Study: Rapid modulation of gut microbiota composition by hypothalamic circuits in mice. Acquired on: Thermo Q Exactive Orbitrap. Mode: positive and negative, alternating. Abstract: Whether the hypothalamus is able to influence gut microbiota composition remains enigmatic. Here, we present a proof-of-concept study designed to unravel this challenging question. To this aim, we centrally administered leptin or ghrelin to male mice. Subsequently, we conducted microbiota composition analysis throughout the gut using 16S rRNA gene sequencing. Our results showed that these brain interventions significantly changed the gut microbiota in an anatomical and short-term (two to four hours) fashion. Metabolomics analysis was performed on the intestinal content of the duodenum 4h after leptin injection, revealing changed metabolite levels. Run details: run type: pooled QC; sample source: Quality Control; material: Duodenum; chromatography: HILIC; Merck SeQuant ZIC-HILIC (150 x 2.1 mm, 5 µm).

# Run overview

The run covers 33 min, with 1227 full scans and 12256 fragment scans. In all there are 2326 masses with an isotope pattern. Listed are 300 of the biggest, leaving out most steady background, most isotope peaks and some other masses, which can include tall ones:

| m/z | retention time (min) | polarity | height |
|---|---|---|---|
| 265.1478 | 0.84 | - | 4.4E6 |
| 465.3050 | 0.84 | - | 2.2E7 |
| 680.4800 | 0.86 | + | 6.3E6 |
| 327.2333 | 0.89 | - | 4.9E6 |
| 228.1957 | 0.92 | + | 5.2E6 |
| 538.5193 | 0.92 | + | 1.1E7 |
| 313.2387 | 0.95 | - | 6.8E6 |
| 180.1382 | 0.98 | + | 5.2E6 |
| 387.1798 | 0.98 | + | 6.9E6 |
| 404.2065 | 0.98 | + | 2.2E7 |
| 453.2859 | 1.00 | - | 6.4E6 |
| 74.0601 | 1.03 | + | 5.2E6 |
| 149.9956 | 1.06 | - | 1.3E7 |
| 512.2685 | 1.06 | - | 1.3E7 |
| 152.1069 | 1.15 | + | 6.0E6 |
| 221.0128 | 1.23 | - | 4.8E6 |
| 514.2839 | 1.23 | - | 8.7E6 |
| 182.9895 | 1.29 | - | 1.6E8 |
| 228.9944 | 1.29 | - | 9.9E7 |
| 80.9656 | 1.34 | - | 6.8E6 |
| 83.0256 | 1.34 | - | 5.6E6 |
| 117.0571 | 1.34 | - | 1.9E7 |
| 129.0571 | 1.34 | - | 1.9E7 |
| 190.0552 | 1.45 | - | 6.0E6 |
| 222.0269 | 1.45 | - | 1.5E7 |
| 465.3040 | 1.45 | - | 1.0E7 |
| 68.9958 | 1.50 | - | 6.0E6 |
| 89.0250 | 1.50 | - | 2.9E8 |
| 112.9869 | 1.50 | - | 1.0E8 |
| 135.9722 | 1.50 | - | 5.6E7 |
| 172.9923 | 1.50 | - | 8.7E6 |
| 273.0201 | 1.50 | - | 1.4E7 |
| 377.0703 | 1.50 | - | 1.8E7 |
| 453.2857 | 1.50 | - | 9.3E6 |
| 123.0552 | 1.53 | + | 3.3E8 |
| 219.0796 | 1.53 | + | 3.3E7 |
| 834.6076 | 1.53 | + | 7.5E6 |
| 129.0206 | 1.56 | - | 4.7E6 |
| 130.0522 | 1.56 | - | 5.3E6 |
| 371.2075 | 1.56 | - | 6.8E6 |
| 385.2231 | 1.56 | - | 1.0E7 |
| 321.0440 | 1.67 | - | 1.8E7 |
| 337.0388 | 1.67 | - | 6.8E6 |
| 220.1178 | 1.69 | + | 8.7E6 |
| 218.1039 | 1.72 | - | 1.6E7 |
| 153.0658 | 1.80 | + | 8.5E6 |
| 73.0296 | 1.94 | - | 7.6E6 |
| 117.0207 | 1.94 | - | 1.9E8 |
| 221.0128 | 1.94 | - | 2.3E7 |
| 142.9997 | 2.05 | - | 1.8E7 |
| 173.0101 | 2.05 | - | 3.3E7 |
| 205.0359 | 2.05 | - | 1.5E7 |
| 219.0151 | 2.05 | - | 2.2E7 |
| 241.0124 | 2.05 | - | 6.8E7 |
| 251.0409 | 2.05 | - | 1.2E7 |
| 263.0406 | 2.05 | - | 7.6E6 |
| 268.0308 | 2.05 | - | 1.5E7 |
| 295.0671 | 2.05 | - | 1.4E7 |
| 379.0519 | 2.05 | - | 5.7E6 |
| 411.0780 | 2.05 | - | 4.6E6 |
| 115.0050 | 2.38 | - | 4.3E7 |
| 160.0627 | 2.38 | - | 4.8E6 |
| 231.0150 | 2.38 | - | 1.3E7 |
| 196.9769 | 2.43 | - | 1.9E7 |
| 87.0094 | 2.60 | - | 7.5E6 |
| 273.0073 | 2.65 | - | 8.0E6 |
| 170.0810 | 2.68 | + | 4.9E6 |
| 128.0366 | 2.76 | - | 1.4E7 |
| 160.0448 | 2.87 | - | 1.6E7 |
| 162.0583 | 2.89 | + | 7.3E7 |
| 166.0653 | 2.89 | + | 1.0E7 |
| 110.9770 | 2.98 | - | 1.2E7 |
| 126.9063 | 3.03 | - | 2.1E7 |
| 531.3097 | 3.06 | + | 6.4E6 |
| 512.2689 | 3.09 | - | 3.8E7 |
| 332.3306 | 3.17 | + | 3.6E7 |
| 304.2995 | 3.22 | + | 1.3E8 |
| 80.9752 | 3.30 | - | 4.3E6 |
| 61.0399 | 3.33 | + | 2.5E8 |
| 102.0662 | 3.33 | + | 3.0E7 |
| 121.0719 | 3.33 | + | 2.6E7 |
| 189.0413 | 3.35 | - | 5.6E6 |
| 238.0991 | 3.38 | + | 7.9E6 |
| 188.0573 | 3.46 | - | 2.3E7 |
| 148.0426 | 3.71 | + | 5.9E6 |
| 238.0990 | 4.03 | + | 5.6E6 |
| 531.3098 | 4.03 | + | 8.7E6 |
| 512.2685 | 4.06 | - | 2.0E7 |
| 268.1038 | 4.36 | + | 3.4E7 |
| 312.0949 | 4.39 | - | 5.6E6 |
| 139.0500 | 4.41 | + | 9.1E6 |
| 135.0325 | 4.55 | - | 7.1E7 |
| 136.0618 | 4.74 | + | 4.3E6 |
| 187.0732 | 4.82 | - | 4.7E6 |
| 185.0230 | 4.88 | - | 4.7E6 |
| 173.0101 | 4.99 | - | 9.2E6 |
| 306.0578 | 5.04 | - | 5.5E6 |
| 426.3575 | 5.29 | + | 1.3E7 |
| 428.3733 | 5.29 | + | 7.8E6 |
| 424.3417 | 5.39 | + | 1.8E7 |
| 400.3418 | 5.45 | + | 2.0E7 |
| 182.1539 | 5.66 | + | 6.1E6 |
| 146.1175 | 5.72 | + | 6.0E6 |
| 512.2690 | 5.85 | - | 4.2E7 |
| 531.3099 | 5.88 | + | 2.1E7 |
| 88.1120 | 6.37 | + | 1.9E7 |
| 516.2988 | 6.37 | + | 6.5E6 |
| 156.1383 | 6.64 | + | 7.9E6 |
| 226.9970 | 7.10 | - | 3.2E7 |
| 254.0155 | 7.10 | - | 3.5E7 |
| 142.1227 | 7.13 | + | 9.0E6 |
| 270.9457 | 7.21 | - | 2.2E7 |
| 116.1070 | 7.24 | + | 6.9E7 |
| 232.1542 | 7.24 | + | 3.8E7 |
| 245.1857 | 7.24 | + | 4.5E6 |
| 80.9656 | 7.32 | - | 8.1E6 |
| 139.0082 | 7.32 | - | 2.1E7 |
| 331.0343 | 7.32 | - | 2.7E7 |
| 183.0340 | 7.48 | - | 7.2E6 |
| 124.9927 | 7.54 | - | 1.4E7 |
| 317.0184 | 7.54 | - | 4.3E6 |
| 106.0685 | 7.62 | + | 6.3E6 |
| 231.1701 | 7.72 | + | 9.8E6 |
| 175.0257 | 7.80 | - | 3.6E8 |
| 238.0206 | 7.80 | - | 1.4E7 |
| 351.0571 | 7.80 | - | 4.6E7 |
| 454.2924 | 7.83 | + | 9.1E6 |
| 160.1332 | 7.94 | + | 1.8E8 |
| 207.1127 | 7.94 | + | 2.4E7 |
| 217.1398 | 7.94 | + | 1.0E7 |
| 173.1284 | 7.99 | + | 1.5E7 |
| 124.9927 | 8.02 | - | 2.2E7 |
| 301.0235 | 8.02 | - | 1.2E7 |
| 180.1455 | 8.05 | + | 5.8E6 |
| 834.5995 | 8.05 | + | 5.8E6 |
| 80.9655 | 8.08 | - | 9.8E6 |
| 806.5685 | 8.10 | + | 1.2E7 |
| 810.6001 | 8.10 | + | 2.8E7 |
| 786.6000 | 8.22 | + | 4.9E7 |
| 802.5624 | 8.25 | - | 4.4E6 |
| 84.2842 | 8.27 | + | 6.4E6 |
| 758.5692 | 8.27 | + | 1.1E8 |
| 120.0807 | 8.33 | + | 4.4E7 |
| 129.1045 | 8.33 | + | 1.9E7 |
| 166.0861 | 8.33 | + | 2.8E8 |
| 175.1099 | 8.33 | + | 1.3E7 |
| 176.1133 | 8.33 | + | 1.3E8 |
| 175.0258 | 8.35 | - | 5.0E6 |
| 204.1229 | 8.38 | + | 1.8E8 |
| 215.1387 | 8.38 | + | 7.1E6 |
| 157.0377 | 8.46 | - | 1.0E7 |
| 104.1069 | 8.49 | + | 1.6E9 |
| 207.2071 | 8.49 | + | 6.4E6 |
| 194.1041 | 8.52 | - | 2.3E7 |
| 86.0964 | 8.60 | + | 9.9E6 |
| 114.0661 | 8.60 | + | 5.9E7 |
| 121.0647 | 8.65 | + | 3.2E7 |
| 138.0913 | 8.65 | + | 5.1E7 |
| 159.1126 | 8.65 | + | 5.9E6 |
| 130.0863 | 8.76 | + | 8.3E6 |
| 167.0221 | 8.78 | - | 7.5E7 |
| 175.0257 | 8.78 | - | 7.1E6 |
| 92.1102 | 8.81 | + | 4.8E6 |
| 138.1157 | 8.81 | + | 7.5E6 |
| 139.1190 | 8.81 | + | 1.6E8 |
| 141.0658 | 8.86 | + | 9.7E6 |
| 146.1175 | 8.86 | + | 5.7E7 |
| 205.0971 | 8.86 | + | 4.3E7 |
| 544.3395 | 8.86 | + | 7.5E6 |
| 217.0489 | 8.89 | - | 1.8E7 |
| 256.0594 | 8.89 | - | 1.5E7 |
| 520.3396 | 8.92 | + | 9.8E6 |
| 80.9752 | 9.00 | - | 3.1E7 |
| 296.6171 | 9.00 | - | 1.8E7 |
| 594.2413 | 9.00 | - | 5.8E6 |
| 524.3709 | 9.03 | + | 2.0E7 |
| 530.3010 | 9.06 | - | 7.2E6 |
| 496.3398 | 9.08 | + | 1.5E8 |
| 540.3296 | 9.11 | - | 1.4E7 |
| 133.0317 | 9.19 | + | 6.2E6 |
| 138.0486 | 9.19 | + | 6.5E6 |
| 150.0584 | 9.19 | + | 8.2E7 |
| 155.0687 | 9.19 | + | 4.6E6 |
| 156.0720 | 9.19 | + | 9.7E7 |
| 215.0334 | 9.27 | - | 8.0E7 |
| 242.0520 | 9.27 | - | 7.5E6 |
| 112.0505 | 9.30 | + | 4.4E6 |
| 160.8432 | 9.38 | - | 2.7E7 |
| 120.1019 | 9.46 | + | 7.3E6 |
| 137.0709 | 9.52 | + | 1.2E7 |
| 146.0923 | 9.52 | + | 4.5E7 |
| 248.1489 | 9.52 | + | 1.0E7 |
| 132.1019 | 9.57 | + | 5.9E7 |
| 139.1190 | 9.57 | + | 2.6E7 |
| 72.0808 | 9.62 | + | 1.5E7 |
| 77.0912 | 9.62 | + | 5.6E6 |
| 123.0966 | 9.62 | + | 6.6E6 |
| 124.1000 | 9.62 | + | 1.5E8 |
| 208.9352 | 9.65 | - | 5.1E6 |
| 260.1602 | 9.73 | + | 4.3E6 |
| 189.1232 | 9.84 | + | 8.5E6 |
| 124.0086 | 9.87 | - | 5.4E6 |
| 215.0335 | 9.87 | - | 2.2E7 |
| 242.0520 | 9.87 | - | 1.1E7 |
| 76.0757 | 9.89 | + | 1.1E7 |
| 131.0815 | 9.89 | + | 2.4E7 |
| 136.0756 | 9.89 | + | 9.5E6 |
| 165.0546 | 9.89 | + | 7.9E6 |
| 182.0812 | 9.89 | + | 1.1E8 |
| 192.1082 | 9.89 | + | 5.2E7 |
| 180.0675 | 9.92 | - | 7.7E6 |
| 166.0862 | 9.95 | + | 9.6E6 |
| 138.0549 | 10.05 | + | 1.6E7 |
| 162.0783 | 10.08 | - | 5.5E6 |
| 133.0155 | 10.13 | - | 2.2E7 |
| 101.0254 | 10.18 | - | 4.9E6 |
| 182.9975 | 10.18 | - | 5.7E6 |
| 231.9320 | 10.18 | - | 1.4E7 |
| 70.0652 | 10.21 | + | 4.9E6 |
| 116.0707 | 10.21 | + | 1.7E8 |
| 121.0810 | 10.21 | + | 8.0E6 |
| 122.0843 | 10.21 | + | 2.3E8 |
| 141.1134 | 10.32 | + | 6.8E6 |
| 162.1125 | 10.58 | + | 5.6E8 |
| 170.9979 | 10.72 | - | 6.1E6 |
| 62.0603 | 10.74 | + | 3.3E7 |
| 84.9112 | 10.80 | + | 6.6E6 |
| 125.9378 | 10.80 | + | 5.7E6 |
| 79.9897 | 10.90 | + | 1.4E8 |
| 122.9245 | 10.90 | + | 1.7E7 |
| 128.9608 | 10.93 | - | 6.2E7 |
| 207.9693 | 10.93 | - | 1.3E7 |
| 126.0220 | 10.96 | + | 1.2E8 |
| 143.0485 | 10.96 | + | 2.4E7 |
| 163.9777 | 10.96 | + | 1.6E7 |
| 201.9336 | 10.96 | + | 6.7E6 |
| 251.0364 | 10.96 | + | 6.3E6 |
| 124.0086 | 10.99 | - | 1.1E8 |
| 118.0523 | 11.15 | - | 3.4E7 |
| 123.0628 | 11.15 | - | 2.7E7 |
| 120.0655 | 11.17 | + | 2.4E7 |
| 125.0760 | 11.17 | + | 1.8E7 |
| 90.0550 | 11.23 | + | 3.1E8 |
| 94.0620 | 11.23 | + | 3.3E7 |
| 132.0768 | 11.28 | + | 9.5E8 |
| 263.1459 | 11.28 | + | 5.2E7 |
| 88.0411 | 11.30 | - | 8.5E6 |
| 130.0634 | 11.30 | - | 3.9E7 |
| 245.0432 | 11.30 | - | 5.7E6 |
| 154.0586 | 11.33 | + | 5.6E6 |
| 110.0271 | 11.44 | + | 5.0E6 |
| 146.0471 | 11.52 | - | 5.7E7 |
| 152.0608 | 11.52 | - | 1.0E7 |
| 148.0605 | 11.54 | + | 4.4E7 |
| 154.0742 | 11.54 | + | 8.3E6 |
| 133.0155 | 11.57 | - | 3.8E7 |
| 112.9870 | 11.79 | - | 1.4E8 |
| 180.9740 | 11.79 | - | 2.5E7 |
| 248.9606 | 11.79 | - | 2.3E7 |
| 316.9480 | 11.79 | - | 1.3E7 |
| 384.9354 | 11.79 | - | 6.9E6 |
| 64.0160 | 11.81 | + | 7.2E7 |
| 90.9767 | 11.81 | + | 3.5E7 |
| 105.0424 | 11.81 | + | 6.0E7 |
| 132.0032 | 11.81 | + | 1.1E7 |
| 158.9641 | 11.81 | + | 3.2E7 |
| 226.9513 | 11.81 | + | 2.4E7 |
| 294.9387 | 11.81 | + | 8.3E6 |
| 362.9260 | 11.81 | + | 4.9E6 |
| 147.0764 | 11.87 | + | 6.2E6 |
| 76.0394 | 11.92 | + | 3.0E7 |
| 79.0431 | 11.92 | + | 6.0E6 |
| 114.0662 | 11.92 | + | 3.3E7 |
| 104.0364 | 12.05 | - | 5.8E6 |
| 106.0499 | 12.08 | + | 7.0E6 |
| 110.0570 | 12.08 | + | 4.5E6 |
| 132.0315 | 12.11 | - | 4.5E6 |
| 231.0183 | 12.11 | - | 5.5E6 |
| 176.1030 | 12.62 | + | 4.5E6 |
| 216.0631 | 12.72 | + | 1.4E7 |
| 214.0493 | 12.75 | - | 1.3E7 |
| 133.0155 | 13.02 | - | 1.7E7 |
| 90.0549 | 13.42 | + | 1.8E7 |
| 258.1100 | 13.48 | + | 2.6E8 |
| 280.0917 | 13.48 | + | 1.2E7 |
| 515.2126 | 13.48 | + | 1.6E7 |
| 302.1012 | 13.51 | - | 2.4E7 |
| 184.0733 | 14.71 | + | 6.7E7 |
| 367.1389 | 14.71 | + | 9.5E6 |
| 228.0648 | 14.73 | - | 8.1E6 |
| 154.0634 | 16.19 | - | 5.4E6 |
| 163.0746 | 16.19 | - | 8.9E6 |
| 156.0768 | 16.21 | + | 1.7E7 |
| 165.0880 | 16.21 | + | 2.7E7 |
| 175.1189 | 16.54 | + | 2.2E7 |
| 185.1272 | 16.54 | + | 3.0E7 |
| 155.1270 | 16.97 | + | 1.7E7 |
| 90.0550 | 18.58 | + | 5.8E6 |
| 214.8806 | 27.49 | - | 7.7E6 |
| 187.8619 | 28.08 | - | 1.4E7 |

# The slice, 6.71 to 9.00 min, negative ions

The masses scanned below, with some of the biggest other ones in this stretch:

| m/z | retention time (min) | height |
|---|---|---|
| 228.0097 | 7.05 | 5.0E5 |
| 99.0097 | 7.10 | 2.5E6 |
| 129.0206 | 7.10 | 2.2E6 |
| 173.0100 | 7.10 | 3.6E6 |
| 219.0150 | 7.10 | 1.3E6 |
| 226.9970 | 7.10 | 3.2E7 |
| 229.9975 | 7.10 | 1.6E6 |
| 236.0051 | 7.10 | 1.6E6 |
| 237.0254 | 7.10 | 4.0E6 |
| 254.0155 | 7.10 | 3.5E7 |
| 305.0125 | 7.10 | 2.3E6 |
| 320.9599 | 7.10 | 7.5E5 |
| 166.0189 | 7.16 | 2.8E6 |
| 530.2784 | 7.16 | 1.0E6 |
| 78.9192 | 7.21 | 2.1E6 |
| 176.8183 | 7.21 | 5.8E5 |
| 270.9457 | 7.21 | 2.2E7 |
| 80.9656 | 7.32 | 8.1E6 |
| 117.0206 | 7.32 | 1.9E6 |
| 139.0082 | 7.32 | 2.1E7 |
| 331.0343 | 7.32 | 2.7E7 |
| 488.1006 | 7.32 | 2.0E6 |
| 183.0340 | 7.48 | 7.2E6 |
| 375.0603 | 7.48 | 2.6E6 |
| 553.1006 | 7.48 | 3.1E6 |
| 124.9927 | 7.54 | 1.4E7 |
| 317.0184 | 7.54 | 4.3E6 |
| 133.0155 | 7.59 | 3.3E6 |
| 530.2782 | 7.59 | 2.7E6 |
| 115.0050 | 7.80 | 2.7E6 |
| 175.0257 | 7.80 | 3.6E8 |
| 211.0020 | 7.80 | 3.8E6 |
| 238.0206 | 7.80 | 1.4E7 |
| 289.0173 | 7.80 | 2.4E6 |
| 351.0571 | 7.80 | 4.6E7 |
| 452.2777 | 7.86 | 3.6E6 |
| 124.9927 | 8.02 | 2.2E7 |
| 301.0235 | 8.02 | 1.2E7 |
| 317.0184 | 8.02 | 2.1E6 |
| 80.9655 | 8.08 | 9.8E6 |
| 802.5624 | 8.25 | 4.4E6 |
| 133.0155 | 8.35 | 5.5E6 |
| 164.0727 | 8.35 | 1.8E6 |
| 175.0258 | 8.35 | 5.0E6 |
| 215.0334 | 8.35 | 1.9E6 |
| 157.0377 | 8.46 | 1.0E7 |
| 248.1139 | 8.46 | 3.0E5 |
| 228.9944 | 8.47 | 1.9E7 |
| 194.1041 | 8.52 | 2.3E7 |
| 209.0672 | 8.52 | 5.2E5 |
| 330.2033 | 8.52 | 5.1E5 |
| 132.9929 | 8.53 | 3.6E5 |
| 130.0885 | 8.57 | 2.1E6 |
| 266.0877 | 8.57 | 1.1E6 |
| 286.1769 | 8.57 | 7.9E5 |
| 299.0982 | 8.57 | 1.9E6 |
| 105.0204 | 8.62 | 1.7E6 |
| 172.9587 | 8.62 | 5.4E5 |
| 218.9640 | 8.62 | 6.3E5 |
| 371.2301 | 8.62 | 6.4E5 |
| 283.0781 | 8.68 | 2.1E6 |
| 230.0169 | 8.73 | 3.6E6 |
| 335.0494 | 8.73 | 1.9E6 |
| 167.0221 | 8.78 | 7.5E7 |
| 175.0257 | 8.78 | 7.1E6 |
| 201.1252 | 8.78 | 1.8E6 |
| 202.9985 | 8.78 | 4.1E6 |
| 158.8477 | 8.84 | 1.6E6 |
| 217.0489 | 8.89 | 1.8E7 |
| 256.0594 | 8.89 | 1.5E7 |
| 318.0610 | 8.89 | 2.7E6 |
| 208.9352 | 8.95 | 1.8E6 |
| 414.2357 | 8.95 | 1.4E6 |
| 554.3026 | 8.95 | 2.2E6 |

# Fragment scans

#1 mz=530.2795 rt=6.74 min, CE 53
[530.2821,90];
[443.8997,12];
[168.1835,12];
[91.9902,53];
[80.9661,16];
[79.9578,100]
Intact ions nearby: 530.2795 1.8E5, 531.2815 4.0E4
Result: Ion C26H44NO8S-, likely [M-H]- of C26H45NO8S; structure open. Class: Steroids and steroid derivatives. A better scan would help confirm this.
Fragment ions:
m/z 530.2821 C26H44NO8S- (precursor)
m/z 80.9661 HO3S-

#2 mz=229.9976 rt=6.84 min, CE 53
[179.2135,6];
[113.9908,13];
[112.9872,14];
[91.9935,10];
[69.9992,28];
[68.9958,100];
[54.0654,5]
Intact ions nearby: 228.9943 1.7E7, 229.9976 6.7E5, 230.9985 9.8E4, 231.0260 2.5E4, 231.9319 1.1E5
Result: Tentative composition C4H3F6O4-. What was isolated is the M+1 isotope of that ion.

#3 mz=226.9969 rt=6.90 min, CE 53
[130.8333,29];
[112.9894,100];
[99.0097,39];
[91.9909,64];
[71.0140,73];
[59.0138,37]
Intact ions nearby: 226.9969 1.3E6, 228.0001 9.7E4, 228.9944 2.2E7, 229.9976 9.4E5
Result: Reads as magnesium adduct ion (MgC8H8O4Cl-).

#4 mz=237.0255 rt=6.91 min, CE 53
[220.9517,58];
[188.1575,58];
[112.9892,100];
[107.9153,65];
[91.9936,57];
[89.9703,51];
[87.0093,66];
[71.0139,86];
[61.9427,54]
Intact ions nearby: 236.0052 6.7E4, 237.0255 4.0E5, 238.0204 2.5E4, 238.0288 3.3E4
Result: Tentative composition C7H9O9-. This ion alone may not settle the call. Much of the strong signal is not assigned to this ion.

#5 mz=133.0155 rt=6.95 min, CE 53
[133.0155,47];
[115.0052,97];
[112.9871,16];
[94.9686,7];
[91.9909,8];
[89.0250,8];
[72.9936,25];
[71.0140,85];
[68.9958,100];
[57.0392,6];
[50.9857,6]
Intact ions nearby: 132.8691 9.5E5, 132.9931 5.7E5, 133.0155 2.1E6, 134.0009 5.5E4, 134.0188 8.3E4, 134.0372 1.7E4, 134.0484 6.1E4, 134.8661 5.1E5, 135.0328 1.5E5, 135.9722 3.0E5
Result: Tentative composition C5HN4O-. A better scan would help confirm this.

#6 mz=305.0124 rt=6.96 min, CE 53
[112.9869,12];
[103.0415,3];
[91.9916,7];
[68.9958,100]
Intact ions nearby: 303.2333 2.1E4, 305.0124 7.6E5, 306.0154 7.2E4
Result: Elutes with scan 4, and the two masses fit one molecule, C6H8O7, as [M+HCOO]- there and [M+HCOO+HCOONa]- here. Going by this scan only: Ion C8H8F3O9-, likely [M+CF3COO]- of C6H8O7; structure open. This ion alone may not settle the call.
Fragment ions:
m/z 68.9958 CF3-

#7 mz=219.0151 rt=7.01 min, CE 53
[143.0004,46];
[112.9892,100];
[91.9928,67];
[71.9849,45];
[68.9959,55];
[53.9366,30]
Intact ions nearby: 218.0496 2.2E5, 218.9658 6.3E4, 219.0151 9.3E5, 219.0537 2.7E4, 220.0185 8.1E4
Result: Tentative composition C7H7O8-. This ion alone may not settle the call. Much of the strong signal is not assigned to this ion.

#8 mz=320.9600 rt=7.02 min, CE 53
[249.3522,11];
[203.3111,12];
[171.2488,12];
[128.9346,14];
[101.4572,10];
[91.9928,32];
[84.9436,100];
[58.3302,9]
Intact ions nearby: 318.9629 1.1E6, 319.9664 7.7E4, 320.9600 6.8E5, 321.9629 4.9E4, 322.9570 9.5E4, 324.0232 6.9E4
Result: Likely inorganic or metal-containing ion.

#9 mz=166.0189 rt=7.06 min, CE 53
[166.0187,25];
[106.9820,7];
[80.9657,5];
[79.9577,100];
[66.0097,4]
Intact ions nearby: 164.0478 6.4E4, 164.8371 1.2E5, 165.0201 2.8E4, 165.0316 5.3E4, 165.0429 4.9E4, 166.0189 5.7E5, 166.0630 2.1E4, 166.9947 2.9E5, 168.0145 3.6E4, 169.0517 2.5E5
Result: Likely inorganic or metal-containing ion.

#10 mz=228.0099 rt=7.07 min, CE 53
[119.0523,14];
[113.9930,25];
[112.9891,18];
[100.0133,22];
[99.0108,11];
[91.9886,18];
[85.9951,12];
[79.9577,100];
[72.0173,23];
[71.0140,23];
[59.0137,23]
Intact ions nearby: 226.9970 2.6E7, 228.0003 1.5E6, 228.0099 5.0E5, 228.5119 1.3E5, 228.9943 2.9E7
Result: Formula candidates: C5H11NO5PS-, score 0.10. The spectrum may be mixed.

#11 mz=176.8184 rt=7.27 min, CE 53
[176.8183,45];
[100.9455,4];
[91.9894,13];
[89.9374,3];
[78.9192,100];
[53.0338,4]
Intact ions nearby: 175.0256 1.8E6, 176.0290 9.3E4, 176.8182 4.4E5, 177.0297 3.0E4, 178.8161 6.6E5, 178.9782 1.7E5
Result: Likely inorganic or metal-containing ion.

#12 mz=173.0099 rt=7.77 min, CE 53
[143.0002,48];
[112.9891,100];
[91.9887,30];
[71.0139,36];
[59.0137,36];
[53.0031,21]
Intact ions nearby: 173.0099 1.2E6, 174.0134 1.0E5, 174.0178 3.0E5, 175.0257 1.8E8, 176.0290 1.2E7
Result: This mass peaks at the same time as that of scan 7, and together they fit one molecule, C6H6O6, as [M+HCOO]- there and [M-H]- here. That would make the ion C6H5O6-.
Fragment ions:
m/z 112.9891 C4HO4-
m/z 71.0139 C3H3O2-
m/z 59.0137 C2H3O2-
m/z 53.0031 C3HO-

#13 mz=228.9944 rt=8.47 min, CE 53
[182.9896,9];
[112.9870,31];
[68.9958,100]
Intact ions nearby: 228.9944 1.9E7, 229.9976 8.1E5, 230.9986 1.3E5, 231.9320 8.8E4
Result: Tentative composition C4H3F6O4-.
Fragment ions:
m/z 182.9896 C3HF6O2-
m/z 68.9958 CF3-

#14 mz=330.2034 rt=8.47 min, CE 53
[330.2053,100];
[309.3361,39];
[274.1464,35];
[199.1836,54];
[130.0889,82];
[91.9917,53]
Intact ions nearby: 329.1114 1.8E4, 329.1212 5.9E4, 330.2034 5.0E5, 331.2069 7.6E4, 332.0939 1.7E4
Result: Ion formula C15H28N3O5-; adduct and structure open. A better scan would help confirm this.

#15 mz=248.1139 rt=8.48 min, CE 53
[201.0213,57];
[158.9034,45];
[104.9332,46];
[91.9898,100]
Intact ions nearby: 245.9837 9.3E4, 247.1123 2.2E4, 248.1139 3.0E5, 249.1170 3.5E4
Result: Tentative composition C10H18NO6-. Much of the strong signal is not assigned to this ion.

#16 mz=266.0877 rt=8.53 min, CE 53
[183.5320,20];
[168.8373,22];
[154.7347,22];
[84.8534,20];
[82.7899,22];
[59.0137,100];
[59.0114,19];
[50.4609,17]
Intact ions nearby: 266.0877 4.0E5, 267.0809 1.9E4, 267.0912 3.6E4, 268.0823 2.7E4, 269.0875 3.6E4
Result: Ion formula C9H16NO8-; adduct and structure open. A better scan would help confirm this. Much of the strong signal is not assigned to this ion.

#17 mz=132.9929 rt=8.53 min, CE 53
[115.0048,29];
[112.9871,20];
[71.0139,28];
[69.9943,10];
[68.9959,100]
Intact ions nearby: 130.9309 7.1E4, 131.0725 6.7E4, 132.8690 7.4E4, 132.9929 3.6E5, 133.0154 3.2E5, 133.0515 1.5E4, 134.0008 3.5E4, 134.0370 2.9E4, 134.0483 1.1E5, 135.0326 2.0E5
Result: No annotation. The spectrum may be mixed.

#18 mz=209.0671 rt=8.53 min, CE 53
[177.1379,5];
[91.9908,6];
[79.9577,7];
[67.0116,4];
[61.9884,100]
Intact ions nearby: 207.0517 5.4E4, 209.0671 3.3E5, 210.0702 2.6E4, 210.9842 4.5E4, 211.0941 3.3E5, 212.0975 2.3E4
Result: Tentative composition C7H13O7-. A better scan would help confirm this. Much of the strong signal is not assigned to this ion.

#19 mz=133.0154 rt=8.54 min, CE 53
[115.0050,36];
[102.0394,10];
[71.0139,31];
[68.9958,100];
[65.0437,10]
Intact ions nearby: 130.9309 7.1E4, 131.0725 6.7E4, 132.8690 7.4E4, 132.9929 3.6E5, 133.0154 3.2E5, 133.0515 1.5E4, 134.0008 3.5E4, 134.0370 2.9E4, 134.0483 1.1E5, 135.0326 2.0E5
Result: Mass differences fit H2O to 115.0050. The spectrum may be mixed.

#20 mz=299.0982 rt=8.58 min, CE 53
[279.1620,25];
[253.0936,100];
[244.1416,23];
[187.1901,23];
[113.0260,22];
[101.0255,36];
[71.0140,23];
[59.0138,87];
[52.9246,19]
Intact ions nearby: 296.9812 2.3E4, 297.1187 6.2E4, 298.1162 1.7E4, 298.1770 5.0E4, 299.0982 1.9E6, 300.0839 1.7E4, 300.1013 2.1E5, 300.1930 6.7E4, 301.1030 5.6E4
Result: Ion formula C10H19O10-; adduct and structure open. A better scan would help confirm this.
Fragment ions:
m/z 253.0936 C9H17O8-
m/z 71.0140 C3H3O2-
m/z 59.0138 C2H3O2-

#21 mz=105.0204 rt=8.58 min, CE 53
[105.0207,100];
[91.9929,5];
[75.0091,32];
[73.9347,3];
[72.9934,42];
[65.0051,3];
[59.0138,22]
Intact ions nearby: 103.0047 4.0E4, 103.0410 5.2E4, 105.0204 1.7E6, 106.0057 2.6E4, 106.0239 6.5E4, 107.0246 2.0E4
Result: Mass differences fit CH2O to 75.0091, CH4O to 72.9934.

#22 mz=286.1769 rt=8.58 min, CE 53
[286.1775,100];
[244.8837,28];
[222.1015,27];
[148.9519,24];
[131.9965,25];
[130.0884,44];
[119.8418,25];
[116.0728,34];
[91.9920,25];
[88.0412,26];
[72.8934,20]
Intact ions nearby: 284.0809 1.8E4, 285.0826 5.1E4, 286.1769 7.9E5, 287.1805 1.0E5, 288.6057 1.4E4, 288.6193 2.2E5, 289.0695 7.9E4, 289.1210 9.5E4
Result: Tentative composition C13H24N3O4-. A better scan would help confirm this.

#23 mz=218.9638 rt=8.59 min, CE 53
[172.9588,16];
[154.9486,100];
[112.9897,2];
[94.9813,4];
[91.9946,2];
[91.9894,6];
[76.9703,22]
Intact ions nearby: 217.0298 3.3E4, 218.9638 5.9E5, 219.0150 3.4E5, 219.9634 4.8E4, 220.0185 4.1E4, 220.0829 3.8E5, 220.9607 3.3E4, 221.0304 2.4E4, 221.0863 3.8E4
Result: Tentative composition C3H7O7S2-.
Fragment ions:
m/z 172.9588 C2H5O5S2-
m/z 154.9486 C2H3O4S2-
m/z 94.9813 CH3O3S-
m/z 76.9703 CHO2S-

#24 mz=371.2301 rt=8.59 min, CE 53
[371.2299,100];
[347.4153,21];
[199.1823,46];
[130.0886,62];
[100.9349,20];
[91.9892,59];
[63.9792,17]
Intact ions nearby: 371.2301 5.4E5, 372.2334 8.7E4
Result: Tentative composition C17H31N4O5-. A better scan would help confirm this.

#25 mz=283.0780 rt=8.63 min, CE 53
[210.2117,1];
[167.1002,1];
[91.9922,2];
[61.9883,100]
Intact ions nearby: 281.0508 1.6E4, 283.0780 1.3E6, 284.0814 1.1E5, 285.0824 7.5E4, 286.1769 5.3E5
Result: Tentative composition C8H15N2O9-. A better scan would help confirm this.

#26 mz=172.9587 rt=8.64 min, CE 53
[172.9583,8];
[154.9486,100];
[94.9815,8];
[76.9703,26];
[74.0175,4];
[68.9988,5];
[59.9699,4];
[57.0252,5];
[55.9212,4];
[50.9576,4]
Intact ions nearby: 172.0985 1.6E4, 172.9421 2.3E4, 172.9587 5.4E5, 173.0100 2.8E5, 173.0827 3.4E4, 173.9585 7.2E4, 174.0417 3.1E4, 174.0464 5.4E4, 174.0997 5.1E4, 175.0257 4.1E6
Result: Likely inorganic or metal-containing ion.

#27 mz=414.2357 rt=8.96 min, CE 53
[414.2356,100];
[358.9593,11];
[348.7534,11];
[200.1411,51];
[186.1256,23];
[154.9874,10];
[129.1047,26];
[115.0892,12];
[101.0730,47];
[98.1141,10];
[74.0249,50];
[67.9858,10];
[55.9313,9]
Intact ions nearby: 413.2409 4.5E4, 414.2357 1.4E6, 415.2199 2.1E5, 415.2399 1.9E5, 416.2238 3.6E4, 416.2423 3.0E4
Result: Ion C18H32N5O6-, likely [M-H]- of C18H33N5O6; structure open. Class: Polypeptides.
Ranked candidates for C18H33N5O6 [M-H]-:
CCC(C)C(N)C(=O)NCC(=O)NC(C(=O)NC(C)C(=O)NCC(=O)O)C(C)C: 14%
CC(NC(=O)C(N)C(C)C)C(=O)NC(C(=O)NC(C)C(=O)NCC(=O)O)C(C)C: 7%
CC(C)CC(N)C(=O)NCC(=O)NC(C(=O)NC(C)C(=O)NCC(=O)O)C(C)C (in silico): 3%
something else: 76%
Fragment ions:
m/z 414.2356 C18H32N5O6- (precursor)
m/z 200.1411 C9H18N3O2-
m/z 186.1256 C8H16N3O2-
m/z 101.0730 C4H9N2O-
m/z 74.0249 C2H4NO2-

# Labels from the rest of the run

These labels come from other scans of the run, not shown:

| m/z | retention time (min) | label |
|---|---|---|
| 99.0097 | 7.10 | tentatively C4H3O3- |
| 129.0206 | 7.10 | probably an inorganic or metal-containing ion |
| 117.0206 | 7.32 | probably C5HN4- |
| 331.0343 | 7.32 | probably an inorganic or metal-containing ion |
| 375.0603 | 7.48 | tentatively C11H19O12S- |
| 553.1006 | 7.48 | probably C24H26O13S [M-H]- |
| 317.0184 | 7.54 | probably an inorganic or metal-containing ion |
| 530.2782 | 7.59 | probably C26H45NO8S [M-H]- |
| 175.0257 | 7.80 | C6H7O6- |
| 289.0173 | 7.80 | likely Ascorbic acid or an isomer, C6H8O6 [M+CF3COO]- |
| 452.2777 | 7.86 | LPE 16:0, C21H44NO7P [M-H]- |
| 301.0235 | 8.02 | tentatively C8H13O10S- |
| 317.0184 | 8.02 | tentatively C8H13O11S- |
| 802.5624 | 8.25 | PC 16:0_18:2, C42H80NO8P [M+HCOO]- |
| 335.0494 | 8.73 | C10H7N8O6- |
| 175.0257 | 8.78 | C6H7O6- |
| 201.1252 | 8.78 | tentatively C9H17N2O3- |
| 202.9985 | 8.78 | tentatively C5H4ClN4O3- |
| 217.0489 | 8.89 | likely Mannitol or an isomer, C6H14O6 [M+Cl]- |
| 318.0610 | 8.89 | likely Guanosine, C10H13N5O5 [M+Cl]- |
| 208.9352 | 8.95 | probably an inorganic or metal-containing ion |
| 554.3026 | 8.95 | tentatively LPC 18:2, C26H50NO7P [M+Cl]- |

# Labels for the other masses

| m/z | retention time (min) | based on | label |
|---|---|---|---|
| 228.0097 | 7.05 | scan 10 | unknown |
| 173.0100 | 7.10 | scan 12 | C6H5O6- |
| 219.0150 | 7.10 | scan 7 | tentatively C7H7O8- (the spectrum may be mixed) |
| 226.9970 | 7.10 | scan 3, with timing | probably [M+Cl]- of the molecule that gives 305.0125 (C6H8O7) |
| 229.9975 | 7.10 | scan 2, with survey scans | probably an isotope peak of 226.9970 |
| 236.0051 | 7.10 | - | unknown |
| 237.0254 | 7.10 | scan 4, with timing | probably [M+HCOO]- of the molecule that gives 305.0125 (C6H8O7) |
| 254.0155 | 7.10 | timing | probably [M+NO3]- of the molecule that gives 305.0125 (C6H8O7) |
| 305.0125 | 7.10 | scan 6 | probably C6H8O7 [M+CF3COO]- |
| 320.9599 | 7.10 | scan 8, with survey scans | probably an isotope peak of 318.9630 |
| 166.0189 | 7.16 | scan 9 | probably an inorganic or metal-containing ion |
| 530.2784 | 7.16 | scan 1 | probably C26H45NO8S [M-H]- |
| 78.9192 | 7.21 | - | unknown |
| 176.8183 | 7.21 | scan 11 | probably an inorganic or metal-containing ion |
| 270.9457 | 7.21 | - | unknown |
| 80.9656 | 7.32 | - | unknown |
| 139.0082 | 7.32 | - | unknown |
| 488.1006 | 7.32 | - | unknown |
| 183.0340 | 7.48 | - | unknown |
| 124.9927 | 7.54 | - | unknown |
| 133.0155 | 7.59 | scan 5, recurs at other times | tentatively C5HN4O- (perhaps background, or a peak's tail) |
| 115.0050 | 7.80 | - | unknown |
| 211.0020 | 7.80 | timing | probably [M+Cl]- of the molecule that gives 175.0257 (C6H8O6) |
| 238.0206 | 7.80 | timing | probably [M+NO3]- of the molecule that gives 289.0173 (likely Ascorbic acid or an isomer) |
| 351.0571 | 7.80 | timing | probably [2M-H]- of the molecule that gives 289.0173 (likely Ascorbic acid or an isomer) |
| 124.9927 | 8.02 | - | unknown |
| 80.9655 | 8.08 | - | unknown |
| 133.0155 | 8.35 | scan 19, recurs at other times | unknown (perhaps background, or a peak's tail) |
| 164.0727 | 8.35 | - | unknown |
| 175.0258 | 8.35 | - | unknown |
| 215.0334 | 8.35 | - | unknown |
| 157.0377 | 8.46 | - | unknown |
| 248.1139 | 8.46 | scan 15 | tentatively C10H18NO6- (the spectrum may be mixed) |
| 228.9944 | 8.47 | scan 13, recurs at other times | tentatively C4H3F6O4- (perhaps background, or a peak's tail) |
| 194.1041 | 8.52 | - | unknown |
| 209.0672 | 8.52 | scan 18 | tentatively C7H13O7- (the spectrum may be mixed) |
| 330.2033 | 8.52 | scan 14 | probably C15H28N3O5- |
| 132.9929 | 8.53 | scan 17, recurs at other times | unknown (perhaps background, or a peak's tail) |
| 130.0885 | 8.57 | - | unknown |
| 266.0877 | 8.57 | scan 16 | probably C9H16NO8- (the spectrum may be mixed) |
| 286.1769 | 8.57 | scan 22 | tentatively C13H24N3O4- |
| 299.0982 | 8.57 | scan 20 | probably C10H19O10- |
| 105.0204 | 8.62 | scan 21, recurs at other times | unknown (perhaps background, or a peak's tail) |
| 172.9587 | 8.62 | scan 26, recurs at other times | probably an inorganic or metal-containing ion (perhaps background, or a peak's tail) |
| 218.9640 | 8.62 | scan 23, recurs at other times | tentatively C3H7O7S2- (perhaps background, or a peak's tail) |
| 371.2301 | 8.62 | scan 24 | tentatively C17H31N4O5- |
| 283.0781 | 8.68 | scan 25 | tentatively C8H15N2O9- |
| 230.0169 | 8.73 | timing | probably [M+NO3]- of the molecule that gives 202.9985 (tentatively C5H4N4O3) |
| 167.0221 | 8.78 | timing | probably [M-H]- of the molecule that gives 202.9985 (tentatively C5H4N4O3) |
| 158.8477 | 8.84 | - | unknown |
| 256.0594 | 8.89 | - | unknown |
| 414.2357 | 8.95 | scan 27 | probably C18H33N5O6 [M-H]- |

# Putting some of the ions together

- At 7.10 min, 4 masses probably come from one molecule, C6H8O7: 305.0125 [M+CF3COO]-, 237.0254 [M+HCOO]-, 226.9970 [M+Cl]- and 254.0155 [M+NO3]-.
- At 7.80 min, 3 masses probably come from one molecule, likely Ascorbic acid or an isomer (C6H8O6): 289.0173 [M+CF3COO]-, 238.0206 [M+NO3]- and 351.0571 [2M-H]-.
- At 7.80 min, 2 masses probably come from one molecule, C6H8O6: 175.0257 [M-H]- and 211.0020 [M+Cl]-.
- At 8.78 min, 3 masses probably come from one molecule, C5H4N4O3: 202.9985 [M+Cl]-, 167.0221 [M-H]- and 230.0169 [M+NO3]-.